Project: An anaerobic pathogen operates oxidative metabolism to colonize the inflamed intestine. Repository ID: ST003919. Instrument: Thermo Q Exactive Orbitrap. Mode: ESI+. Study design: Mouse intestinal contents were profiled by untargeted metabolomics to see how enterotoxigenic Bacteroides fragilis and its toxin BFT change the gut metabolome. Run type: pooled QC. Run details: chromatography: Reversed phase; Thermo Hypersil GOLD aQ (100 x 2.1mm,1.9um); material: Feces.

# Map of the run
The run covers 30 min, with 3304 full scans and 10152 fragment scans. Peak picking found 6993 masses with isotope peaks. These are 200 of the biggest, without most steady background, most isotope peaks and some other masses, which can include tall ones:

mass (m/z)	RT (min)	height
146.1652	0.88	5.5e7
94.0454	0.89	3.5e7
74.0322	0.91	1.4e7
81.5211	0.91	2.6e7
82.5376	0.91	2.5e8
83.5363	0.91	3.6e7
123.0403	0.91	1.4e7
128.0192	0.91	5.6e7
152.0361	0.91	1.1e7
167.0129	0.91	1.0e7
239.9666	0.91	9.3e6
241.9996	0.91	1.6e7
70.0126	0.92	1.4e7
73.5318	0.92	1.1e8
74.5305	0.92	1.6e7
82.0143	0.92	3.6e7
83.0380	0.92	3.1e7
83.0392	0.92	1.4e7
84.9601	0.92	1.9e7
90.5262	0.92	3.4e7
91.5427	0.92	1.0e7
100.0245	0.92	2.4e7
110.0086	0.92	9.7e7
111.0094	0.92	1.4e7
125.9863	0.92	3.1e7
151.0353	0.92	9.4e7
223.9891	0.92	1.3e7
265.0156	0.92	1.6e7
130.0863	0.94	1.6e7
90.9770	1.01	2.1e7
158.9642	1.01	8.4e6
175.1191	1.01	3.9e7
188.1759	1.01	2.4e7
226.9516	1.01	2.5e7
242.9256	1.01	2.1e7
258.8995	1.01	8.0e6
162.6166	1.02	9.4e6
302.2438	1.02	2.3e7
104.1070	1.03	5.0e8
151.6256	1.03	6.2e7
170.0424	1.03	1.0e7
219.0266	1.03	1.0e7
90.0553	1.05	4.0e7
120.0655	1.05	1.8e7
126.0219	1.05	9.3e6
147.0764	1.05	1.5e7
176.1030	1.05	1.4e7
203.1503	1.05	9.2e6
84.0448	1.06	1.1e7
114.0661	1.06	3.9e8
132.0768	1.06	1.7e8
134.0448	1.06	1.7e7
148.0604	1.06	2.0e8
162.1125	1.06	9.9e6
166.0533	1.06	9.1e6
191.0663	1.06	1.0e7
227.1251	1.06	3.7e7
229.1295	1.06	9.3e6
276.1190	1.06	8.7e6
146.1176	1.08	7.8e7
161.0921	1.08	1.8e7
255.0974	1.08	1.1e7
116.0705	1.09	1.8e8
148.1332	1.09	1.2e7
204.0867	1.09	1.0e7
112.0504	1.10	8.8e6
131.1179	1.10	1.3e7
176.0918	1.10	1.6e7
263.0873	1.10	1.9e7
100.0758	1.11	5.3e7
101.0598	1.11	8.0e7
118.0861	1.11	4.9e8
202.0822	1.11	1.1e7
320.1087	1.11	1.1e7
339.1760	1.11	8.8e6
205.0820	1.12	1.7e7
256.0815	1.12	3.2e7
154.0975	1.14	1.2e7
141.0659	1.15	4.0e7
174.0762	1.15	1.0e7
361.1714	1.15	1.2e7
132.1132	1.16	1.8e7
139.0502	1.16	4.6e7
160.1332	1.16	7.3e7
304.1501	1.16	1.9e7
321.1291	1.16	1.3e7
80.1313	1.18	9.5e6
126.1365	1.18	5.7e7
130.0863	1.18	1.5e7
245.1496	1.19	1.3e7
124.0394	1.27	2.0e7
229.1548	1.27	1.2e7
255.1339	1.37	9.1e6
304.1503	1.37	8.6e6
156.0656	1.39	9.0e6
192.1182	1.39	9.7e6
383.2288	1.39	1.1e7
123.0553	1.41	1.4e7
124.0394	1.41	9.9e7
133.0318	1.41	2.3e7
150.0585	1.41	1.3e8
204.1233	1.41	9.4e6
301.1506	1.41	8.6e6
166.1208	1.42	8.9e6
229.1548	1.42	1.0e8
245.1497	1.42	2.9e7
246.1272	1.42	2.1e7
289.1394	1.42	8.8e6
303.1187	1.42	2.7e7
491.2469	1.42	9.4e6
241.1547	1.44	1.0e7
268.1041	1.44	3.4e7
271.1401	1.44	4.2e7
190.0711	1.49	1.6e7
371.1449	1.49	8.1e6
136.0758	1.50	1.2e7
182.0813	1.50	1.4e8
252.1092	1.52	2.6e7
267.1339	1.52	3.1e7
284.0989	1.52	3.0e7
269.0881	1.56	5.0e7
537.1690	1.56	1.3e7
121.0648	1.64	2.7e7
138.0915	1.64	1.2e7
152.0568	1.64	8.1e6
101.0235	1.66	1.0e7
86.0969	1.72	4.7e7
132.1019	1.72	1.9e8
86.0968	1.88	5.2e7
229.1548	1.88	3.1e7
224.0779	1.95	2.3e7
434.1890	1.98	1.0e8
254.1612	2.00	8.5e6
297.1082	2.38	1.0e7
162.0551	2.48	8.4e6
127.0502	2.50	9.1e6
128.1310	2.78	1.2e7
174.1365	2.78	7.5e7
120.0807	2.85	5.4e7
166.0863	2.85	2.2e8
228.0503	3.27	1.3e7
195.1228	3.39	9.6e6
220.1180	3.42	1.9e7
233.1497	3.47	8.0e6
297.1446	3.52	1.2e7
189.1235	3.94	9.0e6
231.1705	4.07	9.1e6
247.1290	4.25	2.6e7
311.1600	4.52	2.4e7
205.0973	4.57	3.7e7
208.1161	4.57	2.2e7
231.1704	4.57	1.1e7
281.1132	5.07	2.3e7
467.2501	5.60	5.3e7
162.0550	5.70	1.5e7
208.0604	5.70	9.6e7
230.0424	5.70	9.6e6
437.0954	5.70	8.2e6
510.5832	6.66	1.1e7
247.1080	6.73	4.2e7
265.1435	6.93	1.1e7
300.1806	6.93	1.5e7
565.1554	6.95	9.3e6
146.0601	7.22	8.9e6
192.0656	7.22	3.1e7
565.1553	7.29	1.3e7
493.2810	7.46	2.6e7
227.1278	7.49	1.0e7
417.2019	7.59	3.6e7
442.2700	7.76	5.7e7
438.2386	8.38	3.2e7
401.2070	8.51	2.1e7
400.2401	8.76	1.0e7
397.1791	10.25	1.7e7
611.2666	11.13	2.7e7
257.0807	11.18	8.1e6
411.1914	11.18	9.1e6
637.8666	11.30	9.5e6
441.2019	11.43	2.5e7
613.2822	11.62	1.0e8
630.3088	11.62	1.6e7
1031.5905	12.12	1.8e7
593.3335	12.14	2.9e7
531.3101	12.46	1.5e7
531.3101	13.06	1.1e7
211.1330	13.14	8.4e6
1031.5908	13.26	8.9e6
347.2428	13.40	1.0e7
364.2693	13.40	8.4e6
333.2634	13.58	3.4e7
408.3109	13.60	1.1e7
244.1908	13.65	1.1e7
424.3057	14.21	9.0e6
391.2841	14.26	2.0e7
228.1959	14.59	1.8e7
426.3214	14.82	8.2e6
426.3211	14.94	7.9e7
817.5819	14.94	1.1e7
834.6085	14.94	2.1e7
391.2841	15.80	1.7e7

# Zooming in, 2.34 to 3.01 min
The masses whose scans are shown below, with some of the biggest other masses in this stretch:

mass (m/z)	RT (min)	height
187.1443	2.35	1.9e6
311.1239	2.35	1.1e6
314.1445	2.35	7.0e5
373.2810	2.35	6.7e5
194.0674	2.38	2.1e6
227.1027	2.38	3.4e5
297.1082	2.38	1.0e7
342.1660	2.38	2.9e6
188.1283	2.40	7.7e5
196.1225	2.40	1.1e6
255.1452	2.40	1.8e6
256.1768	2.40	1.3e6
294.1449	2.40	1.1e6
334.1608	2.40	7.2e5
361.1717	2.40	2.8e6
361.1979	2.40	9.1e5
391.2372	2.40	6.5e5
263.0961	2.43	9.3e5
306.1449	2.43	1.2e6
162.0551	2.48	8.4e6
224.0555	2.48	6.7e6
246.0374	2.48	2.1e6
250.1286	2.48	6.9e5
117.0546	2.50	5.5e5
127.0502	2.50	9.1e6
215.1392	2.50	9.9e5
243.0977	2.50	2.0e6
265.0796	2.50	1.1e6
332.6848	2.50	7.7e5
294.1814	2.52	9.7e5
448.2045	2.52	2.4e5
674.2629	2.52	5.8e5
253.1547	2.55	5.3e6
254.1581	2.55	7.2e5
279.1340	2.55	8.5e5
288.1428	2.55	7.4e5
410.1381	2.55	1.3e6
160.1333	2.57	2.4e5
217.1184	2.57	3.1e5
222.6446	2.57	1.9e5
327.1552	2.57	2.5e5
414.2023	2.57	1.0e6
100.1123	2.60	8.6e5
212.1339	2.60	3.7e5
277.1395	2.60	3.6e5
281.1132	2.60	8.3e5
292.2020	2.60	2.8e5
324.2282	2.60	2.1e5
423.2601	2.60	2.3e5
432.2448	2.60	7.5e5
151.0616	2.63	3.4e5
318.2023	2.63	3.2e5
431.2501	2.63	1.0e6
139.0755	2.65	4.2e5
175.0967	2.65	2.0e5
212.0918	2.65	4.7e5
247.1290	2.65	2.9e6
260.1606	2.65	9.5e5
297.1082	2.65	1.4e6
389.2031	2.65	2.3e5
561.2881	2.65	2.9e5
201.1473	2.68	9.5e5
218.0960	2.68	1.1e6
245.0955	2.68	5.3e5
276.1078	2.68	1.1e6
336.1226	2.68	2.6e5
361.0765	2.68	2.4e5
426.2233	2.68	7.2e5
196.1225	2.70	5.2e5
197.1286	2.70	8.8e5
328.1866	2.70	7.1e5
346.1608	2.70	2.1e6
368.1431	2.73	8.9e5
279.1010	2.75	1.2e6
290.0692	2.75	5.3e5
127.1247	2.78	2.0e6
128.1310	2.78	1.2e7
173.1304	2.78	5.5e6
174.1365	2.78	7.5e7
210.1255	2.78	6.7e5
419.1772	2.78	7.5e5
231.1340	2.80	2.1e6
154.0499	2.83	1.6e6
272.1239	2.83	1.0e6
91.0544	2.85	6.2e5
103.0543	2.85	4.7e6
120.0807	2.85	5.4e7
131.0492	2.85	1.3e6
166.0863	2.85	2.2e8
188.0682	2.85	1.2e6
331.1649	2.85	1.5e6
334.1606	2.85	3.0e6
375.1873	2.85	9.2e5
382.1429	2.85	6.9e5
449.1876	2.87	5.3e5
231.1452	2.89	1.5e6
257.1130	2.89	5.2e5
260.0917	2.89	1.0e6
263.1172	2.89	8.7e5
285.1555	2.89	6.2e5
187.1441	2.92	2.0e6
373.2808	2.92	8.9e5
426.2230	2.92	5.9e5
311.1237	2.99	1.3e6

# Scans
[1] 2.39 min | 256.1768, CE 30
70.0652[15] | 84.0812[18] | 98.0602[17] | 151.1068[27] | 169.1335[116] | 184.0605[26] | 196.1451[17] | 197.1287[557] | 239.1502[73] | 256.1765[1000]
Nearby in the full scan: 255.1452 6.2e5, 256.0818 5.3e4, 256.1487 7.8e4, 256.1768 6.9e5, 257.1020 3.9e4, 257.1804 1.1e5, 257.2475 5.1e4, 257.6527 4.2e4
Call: Ion C11H22N5O2+, likely [M+H]+ of C11H21N5O2; structure open.
Candidates for C11H21N5O2 [M+H]+, with the chance of each: CC(C)C1NC(=O)C(CCCNC(=N)N)NC1=O (in silico), p=0.18; other, p=0.82
Annotated peaks: 256.1765 precursor; 239.1502 C11H19N4O2+ (NH3 lost); 197.1287 C10H17N2O2+ (CH5N3 lost); 169.1335 C9H17N2O+ (C2H5N3O lost)

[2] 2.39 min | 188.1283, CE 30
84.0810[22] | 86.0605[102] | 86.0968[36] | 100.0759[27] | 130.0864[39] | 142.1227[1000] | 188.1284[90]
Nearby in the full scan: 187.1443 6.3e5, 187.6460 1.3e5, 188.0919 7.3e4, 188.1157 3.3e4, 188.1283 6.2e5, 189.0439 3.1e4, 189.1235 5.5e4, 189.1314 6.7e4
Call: Ion C9H18NO3+, likely [M+H]+ of C9H17NO3; structure open.
Candidates for C9H17NO3 [M+H]+, with the chance of each: 4-methyl-2-(propanoylamino)pentanoic acid, CCC(=O)NC(CC(C)C)C(=O)O, p=0.05; 4-methyl-2-(2-oxopropylamino)pentanoic acid, CC(=O)CNC(CC(C)C)C(=O)O, p=0.05; 3-methyl-2-(propanoylamino)pentanoic acid, CCC(=O)NC(C(=O)O)C(C)CC (in silico), p=0.04; other, p=0.86
Annotated peaks: 188.1284 precursor; 142.1227 C8H16NO+ (CH2O2 lost); 86.0605 C4H8NO+ (C5H10O2 lost)

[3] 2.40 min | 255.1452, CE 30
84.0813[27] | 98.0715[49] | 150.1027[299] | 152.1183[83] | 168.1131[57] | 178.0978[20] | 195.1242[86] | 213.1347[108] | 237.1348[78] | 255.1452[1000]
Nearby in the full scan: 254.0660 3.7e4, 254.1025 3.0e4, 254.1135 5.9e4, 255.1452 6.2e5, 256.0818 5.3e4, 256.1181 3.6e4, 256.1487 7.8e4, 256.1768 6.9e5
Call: Ion C11H19N4O3+, likely [M+H]+ of C11H18N4O3; structure open.
Annotated peaks: 255.1452 precursor; 237.1348 C11H17N4O2+ (H2O lost); 213.1347 C9H17N4O2+ (C2H2O lost); 195.1242 C9H15N4O+ (C2H4O2 lost); 178.0978 C9H12N3O+ (C2H7NO2 lost); 168.1131 C8H14N3O+ (C3H5NO2 lost); 152.1183 C8H14N3+ (C3H5NO3 lost); 150.1027 C8H12N3+ (C3H7NO3 lost); 98.0715 C4H8N3+ (C7H11NO3 lost); 84.0813 C5H10N+ (C6H9N3O3 lost)

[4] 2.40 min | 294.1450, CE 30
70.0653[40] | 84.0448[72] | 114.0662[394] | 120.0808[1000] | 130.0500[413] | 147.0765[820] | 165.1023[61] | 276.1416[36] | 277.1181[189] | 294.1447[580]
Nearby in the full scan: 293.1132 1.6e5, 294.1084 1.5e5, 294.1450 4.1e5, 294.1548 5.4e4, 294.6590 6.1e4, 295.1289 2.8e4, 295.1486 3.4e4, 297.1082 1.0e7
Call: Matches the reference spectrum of Phe-Gln. Formula C14H19N3O4, ion [M+H]+, structure NC(=O)CCC(NC(=O)C(N)Cc1ccccc1)C(=O)O.
Annotated peaks: 294.1447 precursor; 277.1181 C14H17N2O4+ (NH3 lost); 165.1023 C9H13N2O+ from *NC(=O)C(N)Cc1ccccc1; 147.0765 C5H11N2O3+ from *NC(CCC(N)=O)C(=O)O; 130.0500 C5H8NO3+ from *C(CCC(N)=O)C(=O)O; 120.0808 C8H10N+ phenylalanine immonium; 84.0448 C4H6NO+

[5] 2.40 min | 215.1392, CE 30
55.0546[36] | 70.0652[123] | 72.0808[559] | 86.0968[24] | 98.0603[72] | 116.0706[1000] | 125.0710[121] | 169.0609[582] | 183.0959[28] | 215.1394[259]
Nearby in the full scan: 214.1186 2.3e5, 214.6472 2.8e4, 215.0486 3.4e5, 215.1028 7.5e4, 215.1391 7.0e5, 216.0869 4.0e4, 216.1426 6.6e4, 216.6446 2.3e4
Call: [M+H]+, C10H18N2O3, CC(C)C(N)C(=O)N1CCCC1C(=O)O, Valylproline [level 2].
Annotated peaks: 215.1394 precursor; 125.0710 C6H9N2O+ (C4H10O2 lost); 116.0706 C5H10NO2+ from *N1CCCC1C(=O)O; 86.0968 C5H12N+ (C5H7NO3 lost); 72.0808 C4H10N+ valine immonium; 70.0652 C4H8N+ pyrrolinium (proline/pyrrolidine immonium); 55.0546 C4H7+ (C6H12N2O3 lost)

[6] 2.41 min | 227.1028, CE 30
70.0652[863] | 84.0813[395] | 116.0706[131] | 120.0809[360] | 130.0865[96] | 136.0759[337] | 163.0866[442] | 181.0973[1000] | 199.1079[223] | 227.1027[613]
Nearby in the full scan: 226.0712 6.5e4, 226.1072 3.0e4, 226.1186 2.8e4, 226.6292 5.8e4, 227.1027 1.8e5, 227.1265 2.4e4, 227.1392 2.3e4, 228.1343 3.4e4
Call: The ion is C10H15N2O4+.
Annotated peaks: 227.1027 precursor; 199.1079 C9H15N2O3+ (CO lost); 181.0973 C9H13N2O2+ (CH2O2 lost); 163.0866 C9H11N2O+ (CH2O2 + H2O lost); 136.0759 C8H10NO+ (C2H5NO3 lost); 130.0865 C6H12NO2+ (C4H3NO2 lost); 120.0809 C8H10N+ (C2H5NO4 lost); 116.0706 C5H10NO2+ (C5H5NO2 lost); 84.0813 C5H10N+ (C5H5NO4 lost); 70.0652 C4H8N+ (C6H7NO4 lost)

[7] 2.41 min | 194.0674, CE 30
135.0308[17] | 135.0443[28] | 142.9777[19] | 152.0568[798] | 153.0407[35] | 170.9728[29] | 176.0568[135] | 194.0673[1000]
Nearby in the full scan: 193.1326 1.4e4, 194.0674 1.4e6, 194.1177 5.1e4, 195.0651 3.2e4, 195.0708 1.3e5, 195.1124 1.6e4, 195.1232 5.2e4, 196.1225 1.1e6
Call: Ion C7H8N5O2+, likely [M+H]+ of C7H7N5O2; structure open. Likely class: Imidazopyrimidines.
Candidates for C7H7N5O2 [M+H]+, with the chance of each: N-(6-oxo-1,7-dihydropurin-2-yl)acetamide, CC(=O)Nc1nc2nc[nH]c2c(=O)[nH]1, p=0.25; other, p=0.75
Annotated peaks: 194.0673 precursor; 176.0568 C7H6N5O+ (H2O lost); 153.0407 C5H5N4O2+ (C2H3N lost); 152.0568 C5H6N5O+ (C2H2O lost)

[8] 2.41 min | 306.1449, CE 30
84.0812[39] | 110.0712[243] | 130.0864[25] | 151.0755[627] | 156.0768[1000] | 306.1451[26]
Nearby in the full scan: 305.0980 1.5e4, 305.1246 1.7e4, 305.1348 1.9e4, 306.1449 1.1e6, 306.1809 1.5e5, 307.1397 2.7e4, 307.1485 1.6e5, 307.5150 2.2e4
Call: Ion C15H20N3O4+, likely [M+H]+ of C15H19N3O4; structure open.
Candidates for C15H19N3O4 [M+H]+, with the chance of each: COc1cc(C(C)NC(Cc2cnc[nH]2)C(=O)O)ccc1O (in silico), p=0.16; other, p=0.84
Annotated peaks: 306.1451 precursor; 156.0768 C6H10N3O2+ (C9H10O2 lost); 151.0755 C9H11O2+ (C6H9N3O2 lost); 110.0712 C5H8N3+ (C10H12O4 lost)

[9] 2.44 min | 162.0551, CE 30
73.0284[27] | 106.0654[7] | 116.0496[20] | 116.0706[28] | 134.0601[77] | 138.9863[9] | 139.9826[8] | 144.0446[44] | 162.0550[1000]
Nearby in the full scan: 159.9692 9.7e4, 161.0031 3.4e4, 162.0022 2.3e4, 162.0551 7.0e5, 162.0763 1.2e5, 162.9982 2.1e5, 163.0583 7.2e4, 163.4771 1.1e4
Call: Ion C9H8NO2+, likely [M+H]+ of C9H7NO2; structure open.
Candidates for C9H7NO2 [M+H]+, with the chance of each: 2,4-Quinolinediol, Oc1cc(O)c2ccccc2n1, p=0.05; 2,8-Quinolinediol, O=c1ccc2cccc(O)c2[nH]1, p=0.04; quinoline-2,6-diol, Oc1ccc2nc(O)ccc2c1, p=0.04; other, p=0.87
Annotated peaks: 162.0550 precursor; 144.0446 C9H6NO+ (H2O lost); 134.0601 C8H8NO+ (CO lost); 116.0496 C8H6N+ (CH2O2 lost); 106.0654 C7H8N+ (C2O2 lost); 73.0284 C3H5O2+ (C6H3N lost)

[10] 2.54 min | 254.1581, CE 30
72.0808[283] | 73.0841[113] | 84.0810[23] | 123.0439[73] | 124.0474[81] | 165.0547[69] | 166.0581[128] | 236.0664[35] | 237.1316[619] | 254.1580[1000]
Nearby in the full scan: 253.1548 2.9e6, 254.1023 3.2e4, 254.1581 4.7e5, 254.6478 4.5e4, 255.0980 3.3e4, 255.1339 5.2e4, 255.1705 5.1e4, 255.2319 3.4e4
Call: The ion is C13H21N2O3+. The selected precursor is its M+1 isotope peak.

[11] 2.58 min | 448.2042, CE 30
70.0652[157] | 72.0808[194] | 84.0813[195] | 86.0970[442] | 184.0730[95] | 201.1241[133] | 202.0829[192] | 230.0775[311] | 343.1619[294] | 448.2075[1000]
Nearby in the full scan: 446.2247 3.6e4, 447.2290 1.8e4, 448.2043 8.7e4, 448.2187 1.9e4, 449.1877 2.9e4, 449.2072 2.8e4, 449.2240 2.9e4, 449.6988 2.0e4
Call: By mass alone: 86.0970 C5H12N+, 84.0813 C5H10N+, 72.0808 C4H10N+, 70.0652 C4H8N+.

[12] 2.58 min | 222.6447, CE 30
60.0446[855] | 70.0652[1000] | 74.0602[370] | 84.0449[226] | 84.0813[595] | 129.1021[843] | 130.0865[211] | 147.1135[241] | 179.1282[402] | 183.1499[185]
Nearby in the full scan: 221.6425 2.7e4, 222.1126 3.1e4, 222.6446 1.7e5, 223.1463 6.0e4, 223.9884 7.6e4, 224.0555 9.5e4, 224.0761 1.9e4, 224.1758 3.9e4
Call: No confident match or formula.

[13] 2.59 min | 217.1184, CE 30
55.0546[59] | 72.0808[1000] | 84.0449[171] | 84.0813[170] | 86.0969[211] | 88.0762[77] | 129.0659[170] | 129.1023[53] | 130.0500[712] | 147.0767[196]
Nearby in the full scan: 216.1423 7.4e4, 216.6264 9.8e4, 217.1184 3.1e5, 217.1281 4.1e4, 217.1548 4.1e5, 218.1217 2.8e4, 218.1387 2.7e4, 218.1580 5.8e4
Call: Tentatively butyrylglutamine, CCCC(=O)NC(CCC(N)=O)C(=O)O or a related isomer (C9H16N2O4, [M+H]+). Likely class: Carboxylic acids and derivatives. The spectrum may be mixed.
Candidates for C9H16N2O4 [M+H]+, with the chance of each: butyrylglutamine, CCCC(=O)NC(CCC(N)=O)C(=O)O, p=0.29; isobutyrylglutamine, CC(C)C(=O)NC(CCC(N)=O)C(=O)O, p=0.04; other, p=0.67
Annotated peaks: 147.0767 C5H11N2O3+ (C4H6O lost); 130.0500 C5H8NO3+ (C4H9NO lost); 129.1023 C6H13N2O+ (C3H4O3 lost); 129.0659 C5H9N2O2+ (C4H8O2 lost); 88.0762 C4H10NO+ (C5H7NO3 lost); 86.0969 C5H12N+ (C4H5NO4 lost); 84.0813 C5H10N+ (C4H7NO4 lost); 84.0449 C4H6NO+ (C5H11NO3 lost); 72.0808 C4H10N+ (C5H7NO4 lost); 55.0546 C4H7+ (C5H10N2O4 lost)

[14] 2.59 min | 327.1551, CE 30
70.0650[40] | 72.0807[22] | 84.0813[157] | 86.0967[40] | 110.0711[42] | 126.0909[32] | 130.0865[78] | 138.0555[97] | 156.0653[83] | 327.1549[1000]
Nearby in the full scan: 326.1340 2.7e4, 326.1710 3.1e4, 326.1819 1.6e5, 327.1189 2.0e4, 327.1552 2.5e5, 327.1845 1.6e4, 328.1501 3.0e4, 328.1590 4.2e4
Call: Best ion formula, uncertain: C15H23N2O6+.
Annotated peaks: 327.1549 precursor; 156.0653 C7H10NO3+ (C8H13NO3 lost); 138.0555 C7H8NO2+ (C8H15NO4 lost); 130.0865 C6H12NO2+ (C9H11NO4 lost); 126.0909 C7H12NO+; 86.0967 C5H12N+; 84.0813 C5H10N+; 72.0807 C4H10N+; 70.0650 C4H8N+

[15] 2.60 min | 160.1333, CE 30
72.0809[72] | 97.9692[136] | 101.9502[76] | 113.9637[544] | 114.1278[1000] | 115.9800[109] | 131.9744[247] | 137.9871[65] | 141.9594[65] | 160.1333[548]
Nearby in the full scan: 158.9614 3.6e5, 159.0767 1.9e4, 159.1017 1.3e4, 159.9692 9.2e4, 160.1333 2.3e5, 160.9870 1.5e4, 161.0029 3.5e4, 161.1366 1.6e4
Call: The ion is C8H18NO2+.

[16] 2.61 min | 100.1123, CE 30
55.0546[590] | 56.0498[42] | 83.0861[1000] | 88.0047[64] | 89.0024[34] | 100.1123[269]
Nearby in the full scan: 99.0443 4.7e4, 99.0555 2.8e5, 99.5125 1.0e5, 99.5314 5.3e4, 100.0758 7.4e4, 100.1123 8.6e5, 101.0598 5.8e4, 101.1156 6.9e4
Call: The ion is C6H14N+. Likely class: Organonitrogen compounds.
Annotated peaks: 100.1123 precursor; 83.0861 C6H11+ (NH3 lost); 56.0498 C3H6N+ (C3H8 lost); 55.0546 C4H7+ (C2H7N lost)

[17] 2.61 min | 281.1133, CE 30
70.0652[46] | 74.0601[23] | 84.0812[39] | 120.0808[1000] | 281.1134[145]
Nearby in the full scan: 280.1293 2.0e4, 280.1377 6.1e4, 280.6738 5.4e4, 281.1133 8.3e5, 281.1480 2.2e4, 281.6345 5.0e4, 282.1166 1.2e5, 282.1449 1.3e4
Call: Tentatively H-phe-asp-oh, NC(Cc1ccccc1)C(=O)NC(CC(=O)O)C(=O)O or a related isomer (C13H16N2O5, [M+H]+). Likely class: Carboxylic acids and derivatives.
Annotated peaks: 281.1134 precursor; 120.0808 C8H10N+ (C5H7NO5 lost); 70.0652 C4H8N+

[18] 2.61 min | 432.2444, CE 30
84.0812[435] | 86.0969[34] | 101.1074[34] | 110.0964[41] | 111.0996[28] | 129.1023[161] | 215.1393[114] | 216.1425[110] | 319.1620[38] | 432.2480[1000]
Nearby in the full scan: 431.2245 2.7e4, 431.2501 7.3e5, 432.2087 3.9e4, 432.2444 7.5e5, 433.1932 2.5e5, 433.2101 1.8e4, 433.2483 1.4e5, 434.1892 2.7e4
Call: Ion C18H34N5O7+, likely [M+H]+ of C18H33N5O7; structure open.
Candidates for C18H33N5O7 [M+H]+, with the chance of each: CC(C)CC(NC(=O)C(CC(=O)O)NC(=O)CNC(=O)C(N)CCCCN)C(=O)O (in silico), p=0.12; CCC(C)C(NC(=O)C(CC(=O)O)NC(=O)CNC(=O)C(N)CCCCN)C(=O)O (in silico), p=0.03; other, p=0.85
Annotated peaks: 432.2480 precursor; 319.1620 C12H23N4O6+ (C6H11NO lost); 215.1393 C10H19N2O3+; 129.1023 C6H13N2O+; 110.0964 C7H12N+; 101.1074 C5H13N2+; 86.0969 C5H12N+; 84.0812 C5H10N+

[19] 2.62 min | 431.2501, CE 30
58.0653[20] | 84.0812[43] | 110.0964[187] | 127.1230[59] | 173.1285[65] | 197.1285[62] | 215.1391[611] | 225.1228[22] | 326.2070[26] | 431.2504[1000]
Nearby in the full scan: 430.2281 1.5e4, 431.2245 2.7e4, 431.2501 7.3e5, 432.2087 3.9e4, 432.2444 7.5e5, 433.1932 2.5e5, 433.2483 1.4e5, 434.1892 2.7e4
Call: Best ion formula, uncertain: C19H35N4O7+. The call may need more than this one scan.
Annotated peaks: 431.2504 precursor; 326.2070 C16H28N3O4+ (C3H7NO3 lost); 215.1391 C10H19N2O3+; 197.1285 C10H17N2O2+; 173.1285 C8H17N2O2+; 127.1230 C7H15N2+; 110.0964 C7H12N+; 84.0812 C5H10N+

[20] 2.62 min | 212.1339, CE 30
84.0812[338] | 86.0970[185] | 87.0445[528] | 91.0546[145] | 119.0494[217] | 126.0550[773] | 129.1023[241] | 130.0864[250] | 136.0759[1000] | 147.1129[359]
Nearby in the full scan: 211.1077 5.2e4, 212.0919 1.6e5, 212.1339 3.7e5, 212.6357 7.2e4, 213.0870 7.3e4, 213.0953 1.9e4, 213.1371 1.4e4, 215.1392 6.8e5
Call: Not annotated.

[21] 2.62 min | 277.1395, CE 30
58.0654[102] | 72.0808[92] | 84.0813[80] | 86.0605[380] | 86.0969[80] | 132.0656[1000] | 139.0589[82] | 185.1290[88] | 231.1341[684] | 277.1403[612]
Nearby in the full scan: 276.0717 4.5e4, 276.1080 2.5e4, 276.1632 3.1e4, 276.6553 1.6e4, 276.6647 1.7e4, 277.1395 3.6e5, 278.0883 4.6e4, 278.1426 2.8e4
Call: Ion C11H21N2O6+, likely [M+H]+ of C11H20N2O6; structure open.
Annotated peaks: 277.1403 precursor; 231.1341 C10H19N2O4+ (CH2O2 lost); 185.1290 C9H17N2O2+ (C2H4O4 lost); 132.0656 C5H10NO3+ (C6H11NO3 lost); 86.0969 C5H12N+ (C6H9NO6 lost); 86.0605 C4H8NO+ (C7H13NO5 lost); 84.0813 C5H10N+ (C6H11NO6 lost); 72.0808 C4H10N+; 58.0654 C3H8N+

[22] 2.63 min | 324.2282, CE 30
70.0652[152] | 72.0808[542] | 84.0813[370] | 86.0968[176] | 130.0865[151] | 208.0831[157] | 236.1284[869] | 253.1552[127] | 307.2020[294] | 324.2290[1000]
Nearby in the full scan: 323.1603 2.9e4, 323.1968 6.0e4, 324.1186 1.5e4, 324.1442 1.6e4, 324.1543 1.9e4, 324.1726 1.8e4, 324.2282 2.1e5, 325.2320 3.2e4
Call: Ion C17H30N3O3+, likely [M+H]+ of C17H29N3O3; structure open.
Candidates for C17H29N3O3 [M+H]+, with the chance of each: COc1cc(CCC(=O)NCCCNCCCCN)ccc1O (in silico), p=0.19; COc1cc(CCC(=O)NCCCCNCCCN)ccc1O (in silico), p=0.03; other, p=0.78
Annotated peaks: 324.2290 precursor; 307.2020 C17H27N2O3+ (NH3 lost); 253.1552 C13H21N2O3+ (C4H9N lost); 236.1284 C13H18NO3+ (C4H12N2 lost); 130.0865 C6H12NO2+ (C11H18N2O lost); 86.0968 C5H12N+; 84.0813 C5H10N+; 72.0808 C4H10N+; 70.0652 C4H8N+

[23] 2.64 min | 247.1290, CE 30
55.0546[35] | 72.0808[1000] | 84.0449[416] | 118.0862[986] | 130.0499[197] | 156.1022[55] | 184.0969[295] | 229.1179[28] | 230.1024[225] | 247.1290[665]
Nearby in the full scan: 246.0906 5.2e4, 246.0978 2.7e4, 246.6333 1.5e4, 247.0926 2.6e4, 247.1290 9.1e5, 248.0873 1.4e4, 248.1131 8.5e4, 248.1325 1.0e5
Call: [M+H]+ of C10H18N2O5, probably gamma-glutamylvaline, CC(C)C(NC(=O)CCC(N)C(=O)O)C(=O)O.
Candidates for C10H18N2O5 [M+H]+, with the chance of each: gamma-glutamylvaline, CC(C)C(NC(=O)CCC(N)C(=O)O)C(=O)O, p=0.71; 2-amino-5-[[(1S)-1-carboxybutyl]amino]-5-oxopentanoic acid, CCCC(NC(=O)CCC(N)C(=O)O)C(=O)O, p=0.04; other, p=0.25
Annotated peaks: 247.1290 precursor; 230.1024 C10H16NO5+ (NH3 lost); 184.0969 C9H14NO3+ (CH5NO2 lost); 156.1022 C8H14NO2+ (C2H5NO3 lost); 130.0499 C5H8NO3+ from *C(=O)CCC(N)C(=O)O; 118.0862 C5H12NO2+ from *NC(C(=O)O)C(C)C; 84.0449 C4H6NO+ (C6H13NO4 lost); 72.0808 C4H10N+ valine immonium

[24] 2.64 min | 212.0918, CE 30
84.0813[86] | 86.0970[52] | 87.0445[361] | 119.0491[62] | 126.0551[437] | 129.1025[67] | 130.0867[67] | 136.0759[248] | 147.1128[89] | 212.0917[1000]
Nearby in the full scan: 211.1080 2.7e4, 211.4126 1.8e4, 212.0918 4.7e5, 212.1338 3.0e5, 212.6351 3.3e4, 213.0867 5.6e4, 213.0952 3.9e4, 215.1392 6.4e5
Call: Ion C10H14NO4+, likely [M+H]+ of C10H13NO4; structure open.
Annotated peaks: 212.0917 precursor; 136.0759 C8H10NO+ (C2H4O3 lost); 130.0867 C6H12NO2+ (C4H2O2 lost); 126.0551 C6H8NO2+ (C4H6O2 lost); 119.0491 C8H7O+ (C2H7NO3 lost); 87.0445 C4H7O2+ (C6H7NO2 lost); 84.0813 C5H10N+ (C5H4O4 lost)

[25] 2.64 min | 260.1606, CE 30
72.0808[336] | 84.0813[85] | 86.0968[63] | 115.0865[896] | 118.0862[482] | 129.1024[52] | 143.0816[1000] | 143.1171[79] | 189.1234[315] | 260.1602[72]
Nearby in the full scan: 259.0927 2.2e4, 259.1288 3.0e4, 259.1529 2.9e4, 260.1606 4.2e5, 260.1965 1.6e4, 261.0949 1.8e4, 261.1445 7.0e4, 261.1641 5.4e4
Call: Ion C11H22N3O4+, likely [M+H]+ of C11H21N3O4; structure open.
Annotated peaks: 260.1602 precursor; 189.1234 C8H17N2O3+ (C3H5NO lost); 143.1171 C7H15N2O+ (C4H7NO3 lost); 143.0816 C6H11N2O2+ (C5H11NO2 lost); 129.1024 C6H13N2O+ (C5H9NO3 lost); 118.0862 C5H12NO2+ (C6H10N2O2 lost); 115.0865 C5H11N2O+ (C6H11NO3 lost); 86.0968 C5H12N+ (C6H10N2O4 lost); 84.0813 C5H10N+ (C6H12N2O4 lost); 72.0808 C4H10N+ (C7H12N2O4 lost)

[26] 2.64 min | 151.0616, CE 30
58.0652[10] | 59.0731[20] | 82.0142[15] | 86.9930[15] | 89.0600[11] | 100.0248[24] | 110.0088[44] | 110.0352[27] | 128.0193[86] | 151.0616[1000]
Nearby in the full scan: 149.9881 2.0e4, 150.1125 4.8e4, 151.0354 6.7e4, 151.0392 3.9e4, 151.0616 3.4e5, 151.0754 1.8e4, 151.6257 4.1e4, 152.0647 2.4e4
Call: The ion is C6H7N4O+. May be an in-source fragment.

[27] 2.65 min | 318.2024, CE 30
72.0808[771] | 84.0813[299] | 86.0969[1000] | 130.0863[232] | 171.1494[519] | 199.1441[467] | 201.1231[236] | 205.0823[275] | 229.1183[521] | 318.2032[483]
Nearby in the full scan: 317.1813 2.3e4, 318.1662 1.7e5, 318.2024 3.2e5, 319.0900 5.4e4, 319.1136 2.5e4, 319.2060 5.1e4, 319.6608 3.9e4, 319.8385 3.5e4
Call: Ion C14H28N3O5+, likely [M+H]+ of C14H27N3O5; structure open.
Annotated peaks: 318.2032 precursor; 229.1183 C10H17N2O4+ (C4H11NO lost); 205.0823 C7H13N2O5+ (C7H15N lost); 201.1231 C9H17N2O3+ (C5H11NO2 lost); 199.1441 C10H19N2O2+ (C4H9NO3 lost); 171.1494 C9H19N2O+ (C5H9NO4 lost); 130.0863 C6H12NO2+ (C8H16N2O3 lost); 86.0969 C5H12N+; 84.0813 C5H10N+; 72.0808 C4H10N+

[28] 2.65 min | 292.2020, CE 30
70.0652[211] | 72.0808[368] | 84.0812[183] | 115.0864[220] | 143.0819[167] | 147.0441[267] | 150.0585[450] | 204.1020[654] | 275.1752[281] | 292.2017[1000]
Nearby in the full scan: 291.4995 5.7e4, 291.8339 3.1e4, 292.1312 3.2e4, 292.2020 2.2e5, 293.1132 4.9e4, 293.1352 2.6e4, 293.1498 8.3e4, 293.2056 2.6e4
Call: Ion C16H26N3O2+, likely [M+H]+ of C16H25N3O2; structure open.
Candidates for C16H25N3O2 [M+H]+, with the chance of each: NCCCCNCCCNC(=O)C=Cc1ccc(O)cc1 (in silico), p=0.08; p-Coumaroyl spermidine, NCCCNCCCCNC(=O)C=Cc1ccc(O)cc1, p=0.05; other, p=0.87
Annotated peaks: 292.2017 precursor; 275.1752 C16H23N2O2+ (NH3 lost); 204.1020 C12H14NO2+ (C4H12N2 lost); 147.0441 C9H7O2+ (C7H19N3 lost); 143.0819 C6H11N2O2+ (C10H15N lost); 115.0864 C5H11N2O+ (C11H15NO lost); 84.0812 C5H10N+; 72.0808 C4H10N+; 70.0652 C4H8N+

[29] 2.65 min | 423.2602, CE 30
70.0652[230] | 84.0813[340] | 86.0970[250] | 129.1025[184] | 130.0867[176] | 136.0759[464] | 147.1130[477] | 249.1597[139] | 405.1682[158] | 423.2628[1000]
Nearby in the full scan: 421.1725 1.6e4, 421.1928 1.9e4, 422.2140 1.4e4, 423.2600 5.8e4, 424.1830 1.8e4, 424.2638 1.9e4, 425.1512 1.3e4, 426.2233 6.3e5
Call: Ion C21H35N4O5+, likely [M+H]+ of C21H34N4O5; structure open.
Candidates for C21H34N4O5 [M+H]+, with the chance of each: tyrosylleucyllysine, CC(C)CC(NC(=O)C(N)Cc1ccc(O)cc1)C(=O)NC(CCCCN)C(=O)O, p=0.18; tyrosylisoleucyllysine, CCC(C)C(NC(=O)C(N)Cc1ccc(O)cc1)C(=O)NC(CCCCN)C(=O)O, p=0.04; other, p=0.78
Annotated peaks: 423.2628 precursor; 249.1597 C14H21N2O2+ (C7H14N2O3 lost); 147.1130 C6H15N2O2+; 136.0759 C8H10NO+; 130.0867 C6H12NO2+; 129.1025 C6H13N2O+; 86.0970 C5H12N+; 84.0813 C5H10N+; 70.0652 C4H8N+

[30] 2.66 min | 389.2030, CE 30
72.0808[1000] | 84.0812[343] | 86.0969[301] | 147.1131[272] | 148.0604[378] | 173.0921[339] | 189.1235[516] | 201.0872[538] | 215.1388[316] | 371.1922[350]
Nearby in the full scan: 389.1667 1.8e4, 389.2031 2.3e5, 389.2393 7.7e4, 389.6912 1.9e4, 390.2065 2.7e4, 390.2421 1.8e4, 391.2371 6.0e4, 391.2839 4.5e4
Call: Ion C16H29N4O7+, likely [M+H]+ of C16H28N4O7; structure open.
Annotated peaks: 371.1922 C16H27N4O6+ (H2O lost); 215.1388 C10H19N2O3+ (C6H10N2O4 lost); 201.0872 C8H13N2O4+ (C8H16N2O3 lost); 189.1235 C8H17N2O3+; 173.0921 C7H13N2O3+; 148.0604 C5H10NO4+; 147.1131 C6H15N2O2+; 86.0969 C5H12N+; 84.0812 C5H10N+; 72.0808 C4H10N+

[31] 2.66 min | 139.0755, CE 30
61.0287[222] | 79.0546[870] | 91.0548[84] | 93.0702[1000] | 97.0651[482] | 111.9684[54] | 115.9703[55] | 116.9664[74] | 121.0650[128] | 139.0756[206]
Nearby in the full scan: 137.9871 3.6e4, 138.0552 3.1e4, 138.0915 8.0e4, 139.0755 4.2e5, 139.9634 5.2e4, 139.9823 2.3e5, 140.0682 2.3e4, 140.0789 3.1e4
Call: The ion is C8H11O2+.
Annotated peaks: 139.0756 precursor; 121.0650 C8H9O+ (H2O lost); 97.0651 C6H9O+ (C2H2O lost); 93.0702 C7H9+ (CH2O2 lost); 91.0548 C7H7+ (CH4O2 lost); 79.0546 C6H7+ (C2H4O2 lost); 61.0287 C2H5O2+ (C6H6 lost)

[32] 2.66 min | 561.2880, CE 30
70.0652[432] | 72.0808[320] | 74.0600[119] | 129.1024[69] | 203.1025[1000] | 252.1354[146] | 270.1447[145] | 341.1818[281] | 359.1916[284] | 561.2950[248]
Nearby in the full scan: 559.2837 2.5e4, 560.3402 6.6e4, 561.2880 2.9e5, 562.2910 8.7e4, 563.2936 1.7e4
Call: Best ion formula, uncertain: C23H41N6O10+.
Annotated peaks: 561.2950 precursor; 359.1916 C14H31O10+; 270.1447 C12H20N3O4+; 252.1354 C12H18N3O3+; 203.1025 C8H15N2O4+; 129.1024 C6H13N2O+; 74.0600 C3H8NO+; 72.0808 C4H10N+; 70.0652 C4H8N+

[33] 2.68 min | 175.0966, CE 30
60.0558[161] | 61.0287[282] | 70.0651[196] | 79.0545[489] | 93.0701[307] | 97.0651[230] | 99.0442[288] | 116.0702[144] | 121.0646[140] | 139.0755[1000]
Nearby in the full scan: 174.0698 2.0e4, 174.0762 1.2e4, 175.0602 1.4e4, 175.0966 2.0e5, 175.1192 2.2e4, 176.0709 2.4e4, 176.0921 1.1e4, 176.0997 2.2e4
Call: C8H15O4+ fits the precursor's mass; [M+H]+ of C8H14O4. Structure not assigned.
Annotated peaks: 139.0755 C8H11O2+ (2 H2O lost); 121.0646 C8H9O+ (3 H2O lost); 99.0442 C5H7O2+ (C3H8O2 lost); 97.0651 C6H9O+ (C2H6O3 lost); 93.0701 C7H9+; 79.0545 C6H7+; 61.0287 C2H5O2+ (C6H10O2 lost)

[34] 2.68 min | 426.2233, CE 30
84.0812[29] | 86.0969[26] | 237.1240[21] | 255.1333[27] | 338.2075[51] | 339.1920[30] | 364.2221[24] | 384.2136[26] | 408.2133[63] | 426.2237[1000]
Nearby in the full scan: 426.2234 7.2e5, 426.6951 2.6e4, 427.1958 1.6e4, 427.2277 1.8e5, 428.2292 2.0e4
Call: Ion C20H32N3O7+, likely [M+H]+ of C20H31N3O7; structure open.
Annotated peaks: 426.2237 precursor; 408.2133 C20H30N3O6+ (H2O lost); 384.2136 C18H30N3O6+ (C2H2O lost); 339.1920 C17H27N2O5+ (C3H5NO2 lost); 338.2075 C17H28N3O4+ (C3H4O3 lost); 255.1333 C12H19N2O4+ (C8H13NO3 lost); 237.1240 C12H17N2O3+ (C8H15NO4 lost); 86.0969 C5H12N+; 84.0812 C5H10N+

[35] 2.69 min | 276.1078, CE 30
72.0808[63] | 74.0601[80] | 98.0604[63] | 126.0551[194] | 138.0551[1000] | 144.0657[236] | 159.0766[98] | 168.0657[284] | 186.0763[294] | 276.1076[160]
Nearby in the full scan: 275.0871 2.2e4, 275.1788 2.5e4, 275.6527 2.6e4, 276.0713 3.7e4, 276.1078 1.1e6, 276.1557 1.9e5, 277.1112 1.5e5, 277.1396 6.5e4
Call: [M+H-H2O]+ of C11H19NO8, probably N-Acetylmuramic Acid, CC(=O)NC1C(O)OC(CO)C(O)C1OC(C)C(=O)O.
Candidates, with the chance of each: N-Acetylmuramic Acid, CC(=O)NC1C(O)OC(CO)C(O)C1OC(C)C(=O)O as [M+H-H2O]+, p=0.75; CC(O)=NC1C2OCC(O2)C(O)C1OC(C)C(=O)O as [M+H]+, p=0.13; other, p=0.12
Annotated peaks: 276.1076 precursor; 186.0763 C8H12NO4+ (C3H6O3 lost); 168.0657 C8H10NO3+ (C3H8O4 lost); 144.0657 C6H10NO3+ (C5H8O4 lost); 138.0551 C7H8NO2+ (C4H10O5 lost); 126.0551 C6H8NO2+ (C5H10O5 lost); 98.0604 C5H8NO+ (C6H10O6 lost); 74.0601 C3H8NO+; 72.0808 C4H10N+

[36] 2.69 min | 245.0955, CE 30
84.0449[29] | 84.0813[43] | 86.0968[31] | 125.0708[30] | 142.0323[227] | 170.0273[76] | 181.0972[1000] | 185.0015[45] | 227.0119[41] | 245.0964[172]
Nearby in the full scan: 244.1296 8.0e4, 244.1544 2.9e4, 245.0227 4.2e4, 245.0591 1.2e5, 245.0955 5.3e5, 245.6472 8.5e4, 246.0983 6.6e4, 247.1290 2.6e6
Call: The ion is C10H17N2O3S+.
Candidates for C10H16N2O3S [M+H]+, with the chance of each: Cyclo(L-Pro-OMet), C[S+]([O-])CCC1NC(=O)C2CCCN2C1=O, p=0.10; other, p=0.90
Annotated peaks: 245.0964 precursor; 181.0972 C9H13N2O2+ (CH4OS lost); 170.0273 C7H8NO2S+ (C3H9NO lost); 142.0323 C6H8NOS+ (C4H9NO2 lost); 84.0813 C5H10N+ (C5H7NO3S lost)

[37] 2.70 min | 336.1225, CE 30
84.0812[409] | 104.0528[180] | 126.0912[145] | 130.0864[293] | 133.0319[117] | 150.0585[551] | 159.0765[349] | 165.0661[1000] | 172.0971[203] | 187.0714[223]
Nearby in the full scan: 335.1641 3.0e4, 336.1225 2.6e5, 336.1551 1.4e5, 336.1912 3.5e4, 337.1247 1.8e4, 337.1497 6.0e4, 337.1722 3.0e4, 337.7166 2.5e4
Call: Tentatively Asp-Ala-Met, CSCCC(NC(=O)C(C)NC(=O)C(N)CC(=O)O)C(=O)O or a related isomer (C12H21N3O6S, [M+H]+).
Candidates for C12H21N3O6S [M+H]+, with the chance of each: Asp-Ala-Met, CSCCC(NC(=O)C(C)NC(=O)C(N)CC(=O)O)C(=O)O, p=0.32; CSCCC(NC=O)C(=O)NC(C)C(=O)NC(CO)C(=O)O, p=0.08; other, p=0.60
Annotated peaks: 187.0714 C7H11N2O4+ (C5H11NO2S lost); 172.0971 C8H14NO3+ (C4H8N2O3S lost); 165.0661 C8H9N2O2+; 159.0765 C6H11N2O3+ (C6H11NO3S lost); 150.0585 C5H12NO2S+ (C7H10N2O4 lost); 133.0319 C5H9O2S+; 130.0864 C6H12NO2+; 126.0912 C7H12NO+; 104.0528 C4H10NS+; 84.0812 C5H10N+

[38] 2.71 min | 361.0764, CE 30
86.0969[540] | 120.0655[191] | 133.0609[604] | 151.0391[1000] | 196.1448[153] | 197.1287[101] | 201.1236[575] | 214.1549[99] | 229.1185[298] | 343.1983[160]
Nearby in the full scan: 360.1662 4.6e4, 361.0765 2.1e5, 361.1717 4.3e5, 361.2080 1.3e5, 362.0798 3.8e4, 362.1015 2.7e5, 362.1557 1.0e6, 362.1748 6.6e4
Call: By mass alone: 120.0655 C4H10NO3+, 86.0969 C5H12N+. The spectrum may be mixed.

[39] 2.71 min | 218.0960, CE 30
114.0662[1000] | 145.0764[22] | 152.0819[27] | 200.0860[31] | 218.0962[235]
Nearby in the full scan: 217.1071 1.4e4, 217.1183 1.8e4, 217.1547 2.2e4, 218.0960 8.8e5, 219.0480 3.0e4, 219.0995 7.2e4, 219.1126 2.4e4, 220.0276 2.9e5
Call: Best ion formula, uncertain: C8H16N3O2S+.
Annotated peaks: 218.0962 precursor; 114.0662 C4H8N3O+ (C4H8OS lost)

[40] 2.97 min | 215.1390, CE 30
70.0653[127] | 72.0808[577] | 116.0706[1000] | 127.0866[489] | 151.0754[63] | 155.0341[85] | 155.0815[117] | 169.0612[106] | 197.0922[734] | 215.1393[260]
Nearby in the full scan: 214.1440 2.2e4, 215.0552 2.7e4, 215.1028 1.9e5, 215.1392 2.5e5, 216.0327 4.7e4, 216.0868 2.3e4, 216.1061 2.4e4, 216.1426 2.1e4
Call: Tentatively Valylproline, CC(C)C(N)C(=O)N1CCCC1C(=O)O or a related isomer (C10H18N2O3, [M+H]+). Likely class: Carboxylic acids and derivatives.
Candidates for C10H18N2O3 [M+H]+, with the chance of each: Valylproline, CC(C)C(N)C(=O)N1CCCC1C(=O)O, p=0.38; other, p=0.62
Annotated peaks: 215.1393 precursor; 155.0815 C7H11N2O2+ (C3H8O lost); 151.0754 C9H11O2+; 127.0866 C6H11N2O+ (C4H8O2 lost); 116.0706 C5H10NO2+ (C5H9NO lost); 72.0808 C4H10N+ (C6H9NO3 lost); 70.0653 C4H8N+ (C6H11NO3 lost)

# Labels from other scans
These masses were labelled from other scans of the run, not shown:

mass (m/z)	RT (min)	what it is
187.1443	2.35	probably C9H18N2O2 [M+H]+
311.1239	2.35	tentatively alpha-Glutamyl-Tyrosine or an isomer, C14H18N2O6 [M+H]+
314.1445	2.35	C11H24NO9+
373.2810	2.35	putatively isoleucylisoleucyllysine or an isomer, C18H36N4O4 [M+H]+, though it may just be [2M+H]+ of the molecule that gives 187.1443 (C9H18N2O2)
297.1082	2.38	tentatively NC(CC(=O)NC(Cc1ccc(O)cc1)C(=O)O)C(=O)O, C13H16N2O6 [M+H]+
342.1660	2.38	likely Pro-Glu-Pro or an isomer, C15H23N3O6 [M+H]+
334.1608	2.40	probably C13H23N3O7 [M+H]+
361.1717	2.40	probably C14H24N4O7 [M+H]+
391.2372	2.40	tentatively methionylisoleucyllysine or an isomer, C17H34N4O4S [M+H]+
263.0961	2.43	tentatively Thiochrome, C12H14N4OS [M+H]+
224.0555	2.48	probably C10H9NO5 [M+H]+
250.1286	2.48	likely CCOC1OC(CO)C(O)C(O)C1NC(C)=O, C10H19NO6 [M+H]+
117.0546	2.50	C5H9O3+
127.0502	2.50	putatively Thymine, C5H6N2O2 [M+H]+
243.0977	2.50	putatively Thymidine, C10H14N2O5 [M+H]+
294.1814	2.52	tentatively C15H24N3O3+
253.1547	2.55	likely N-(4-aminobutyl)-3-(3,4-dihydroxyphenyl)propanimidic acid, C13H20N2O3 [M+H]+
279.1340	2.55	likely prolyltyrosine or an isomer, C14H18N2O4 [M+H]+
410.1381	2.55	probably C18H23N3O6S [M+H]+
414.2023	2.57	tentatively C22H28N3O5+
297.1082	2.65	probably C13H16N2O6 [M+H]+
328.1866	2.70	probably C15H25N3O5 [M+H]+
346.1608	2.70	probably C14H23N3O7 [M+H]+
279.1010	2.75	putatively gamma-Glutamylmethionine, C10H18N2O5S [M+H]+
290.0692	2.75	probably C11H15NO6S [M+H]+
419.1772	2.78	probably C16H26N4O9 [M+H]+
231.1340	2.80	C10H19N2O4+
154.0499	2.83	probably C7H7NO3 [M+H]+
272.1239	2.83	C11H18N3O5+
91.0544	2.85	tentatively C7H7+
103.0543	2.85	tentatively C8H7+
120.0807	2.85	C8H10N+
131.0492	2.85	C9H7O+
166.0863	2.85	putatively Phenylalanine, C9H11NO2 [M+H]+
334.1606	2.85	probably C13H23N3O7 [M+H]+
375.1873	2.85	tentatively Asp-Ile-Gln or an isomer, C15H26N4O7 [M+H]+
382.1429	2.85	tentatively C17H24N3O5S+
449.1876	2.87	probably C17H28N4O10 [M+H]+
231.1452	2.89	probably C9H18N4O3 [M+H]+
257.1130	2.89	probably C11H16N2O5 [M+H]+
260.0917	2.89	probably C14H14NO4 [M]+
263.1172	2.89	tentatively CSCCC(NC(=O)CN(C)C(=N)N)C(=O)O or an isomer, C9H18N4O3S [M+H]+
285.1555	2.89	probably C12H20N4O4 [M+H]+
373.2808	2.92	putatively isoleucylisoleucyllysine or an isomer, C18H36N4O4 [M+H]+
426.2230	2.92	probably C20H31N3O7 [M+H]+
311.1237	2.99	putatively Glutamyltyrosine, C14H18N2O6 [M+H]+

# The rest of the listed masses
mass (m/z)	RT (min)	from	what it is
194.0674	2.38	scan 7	probably C7H7N5O2 [M+H]+
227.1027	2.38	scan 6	C10H15N2O4+
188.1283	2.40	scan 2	probably C9H17NO3 [M+H]+
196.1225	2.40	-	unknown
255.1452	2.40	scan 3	probably C11H18N4O3 [M+H]+
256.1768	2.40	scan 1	probably C11H21N5O2 [M+H]+
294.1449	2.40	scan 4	putatively Phe-Gln, C14H19N3O4 [M+H]+
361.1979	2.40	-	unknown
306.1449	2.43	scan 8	probably C15H19N3O4 [M+H]+
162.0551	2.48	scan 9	probably C9H7NO2 [M+H]+
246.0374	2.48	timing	probably [M+Na]+ of the molecule that gives 224.0555 (C10H9NO5)
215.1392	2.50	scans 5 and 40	putatively Valylproline, C10H18N2O3 [M+H]+
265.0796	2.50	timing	probably [M+Na]+ of the molecule that gives 243.0977 (putatively Thymidine)
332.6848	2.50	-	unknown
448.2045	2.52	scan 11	unknown
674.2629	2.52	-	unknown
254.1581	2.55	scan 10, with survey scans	probably an isotope peak of 253.1547
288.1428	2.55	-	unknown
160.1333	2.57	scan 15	probably C8H18NO2+
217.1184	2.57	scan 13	tentatively butyrylglutamine or an isomer, C9H16N2O4 [M+H]+ (the spectrum may be mixed)
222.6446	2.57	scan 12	unknown
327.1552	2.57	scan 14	tentatively C15H23N2O6+
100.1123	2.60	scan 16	C6H14N+
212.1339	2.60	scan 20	unknown
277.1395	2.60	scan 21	probably C11H20N2O6 [M+H]+
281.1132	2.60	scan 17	tentatively H-phe-asp-oh or an isomer, C13H16N2O5 [M+H]+
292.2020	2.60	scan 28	probably C16H25N3O2 [M+H]+
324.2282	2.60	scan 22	probably C17H29N3O3 [M+H]+
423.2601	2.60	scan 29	probably C21H34N4O5 [M+H]+
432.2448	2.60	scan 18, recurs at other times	probably C18H33N5O7 [M+H]+ (perhaps background, or a peak's tail)
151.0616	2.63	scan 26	probably C6H7N4O+
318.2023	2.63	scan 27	probably C14H27N3O5 [M+H]+
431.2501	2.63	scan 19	tentatively C19H35N4O7+
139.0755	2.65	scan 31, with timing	probably [M+H-2H2O]+ of the molecule that gives 175.0967 (C8H14O4)
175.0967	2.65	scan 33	probably C8H14O4 [M+H]+
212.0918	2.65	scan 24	probably C10H13NO4 [M+H]+
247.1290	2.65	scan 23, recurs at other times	likely gamma-glutamylvaline, C10H18N2O5 [M+H]+ (perhaps background, or a peak's tail)
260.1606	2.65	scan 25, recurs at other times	probably C11H21N3O4 [M+H]+ (perhaps background, or a peak's tail)
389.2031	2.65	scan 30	probably C16H28N4O7 [M+H]+
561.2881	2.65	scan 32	tentatively C23H41N6O10+
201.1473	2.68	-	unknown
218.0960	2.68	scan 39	tentatively C8H16N3O2S+
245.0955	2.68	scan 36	C10H17N2O3S+
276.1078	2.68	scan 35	likely N-Acetylmuramic Acid, C11H19NO8 [M+H-H2O]+
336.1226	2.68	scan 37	tentatively Asp-Ala-Met or an isomer, C12H21N3O6S [M+H]+
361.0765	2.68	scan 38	unknown
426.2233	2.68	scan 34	probably C20H31N3O7 [M+H]+
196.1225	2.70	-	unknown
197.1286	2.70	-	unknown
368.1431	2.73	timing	probably [M+Na]+ of the molecule that gives 346.1608 (C14H23N3O7)
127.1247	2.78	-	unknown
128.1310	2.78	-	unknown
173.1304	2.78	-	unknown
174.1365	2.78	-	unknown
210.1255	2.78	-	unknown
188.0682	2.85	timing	probably [M+Na]+ of the molecule that gives 166.0863 (putatively Phenylalanine)
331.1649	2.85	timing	probably [2M+H]+ of the molecule that gives 166.0863 (putatively Phenylalanine)
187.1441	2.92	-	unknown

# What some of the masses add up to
- At 2.48 min, 2 masses probably come from one molecule, C10H9NO5: 224.0555 [M+H]+ and 246.0374 [M+Na]+.
- At 2.50 min, 2 masses probably come from one molecule, putatively Thymidine (C10H14N2O5): 243.0977 [M+H]+ and 265.0796 [M+Na]+.
- At 2.65 min, 2 masses probably come from one molecule, C8H14O4: 175.0967 [M+H]+ and 139.0755 [M+H-2H2O]+.
- At 2.70 min, 2 masses probably come from one molecule, C14H23N3O7: 346.1608 [M+H]+ and 368.1431 [M+Na]+.
- At 2.85 min, 3 masses probably come from one molecule, putatively Phenylalanine (C9H11NO2): 166.0863 [M+H]+, 188.0682 [M+Na]+ and 331.1649 [2M+H]+.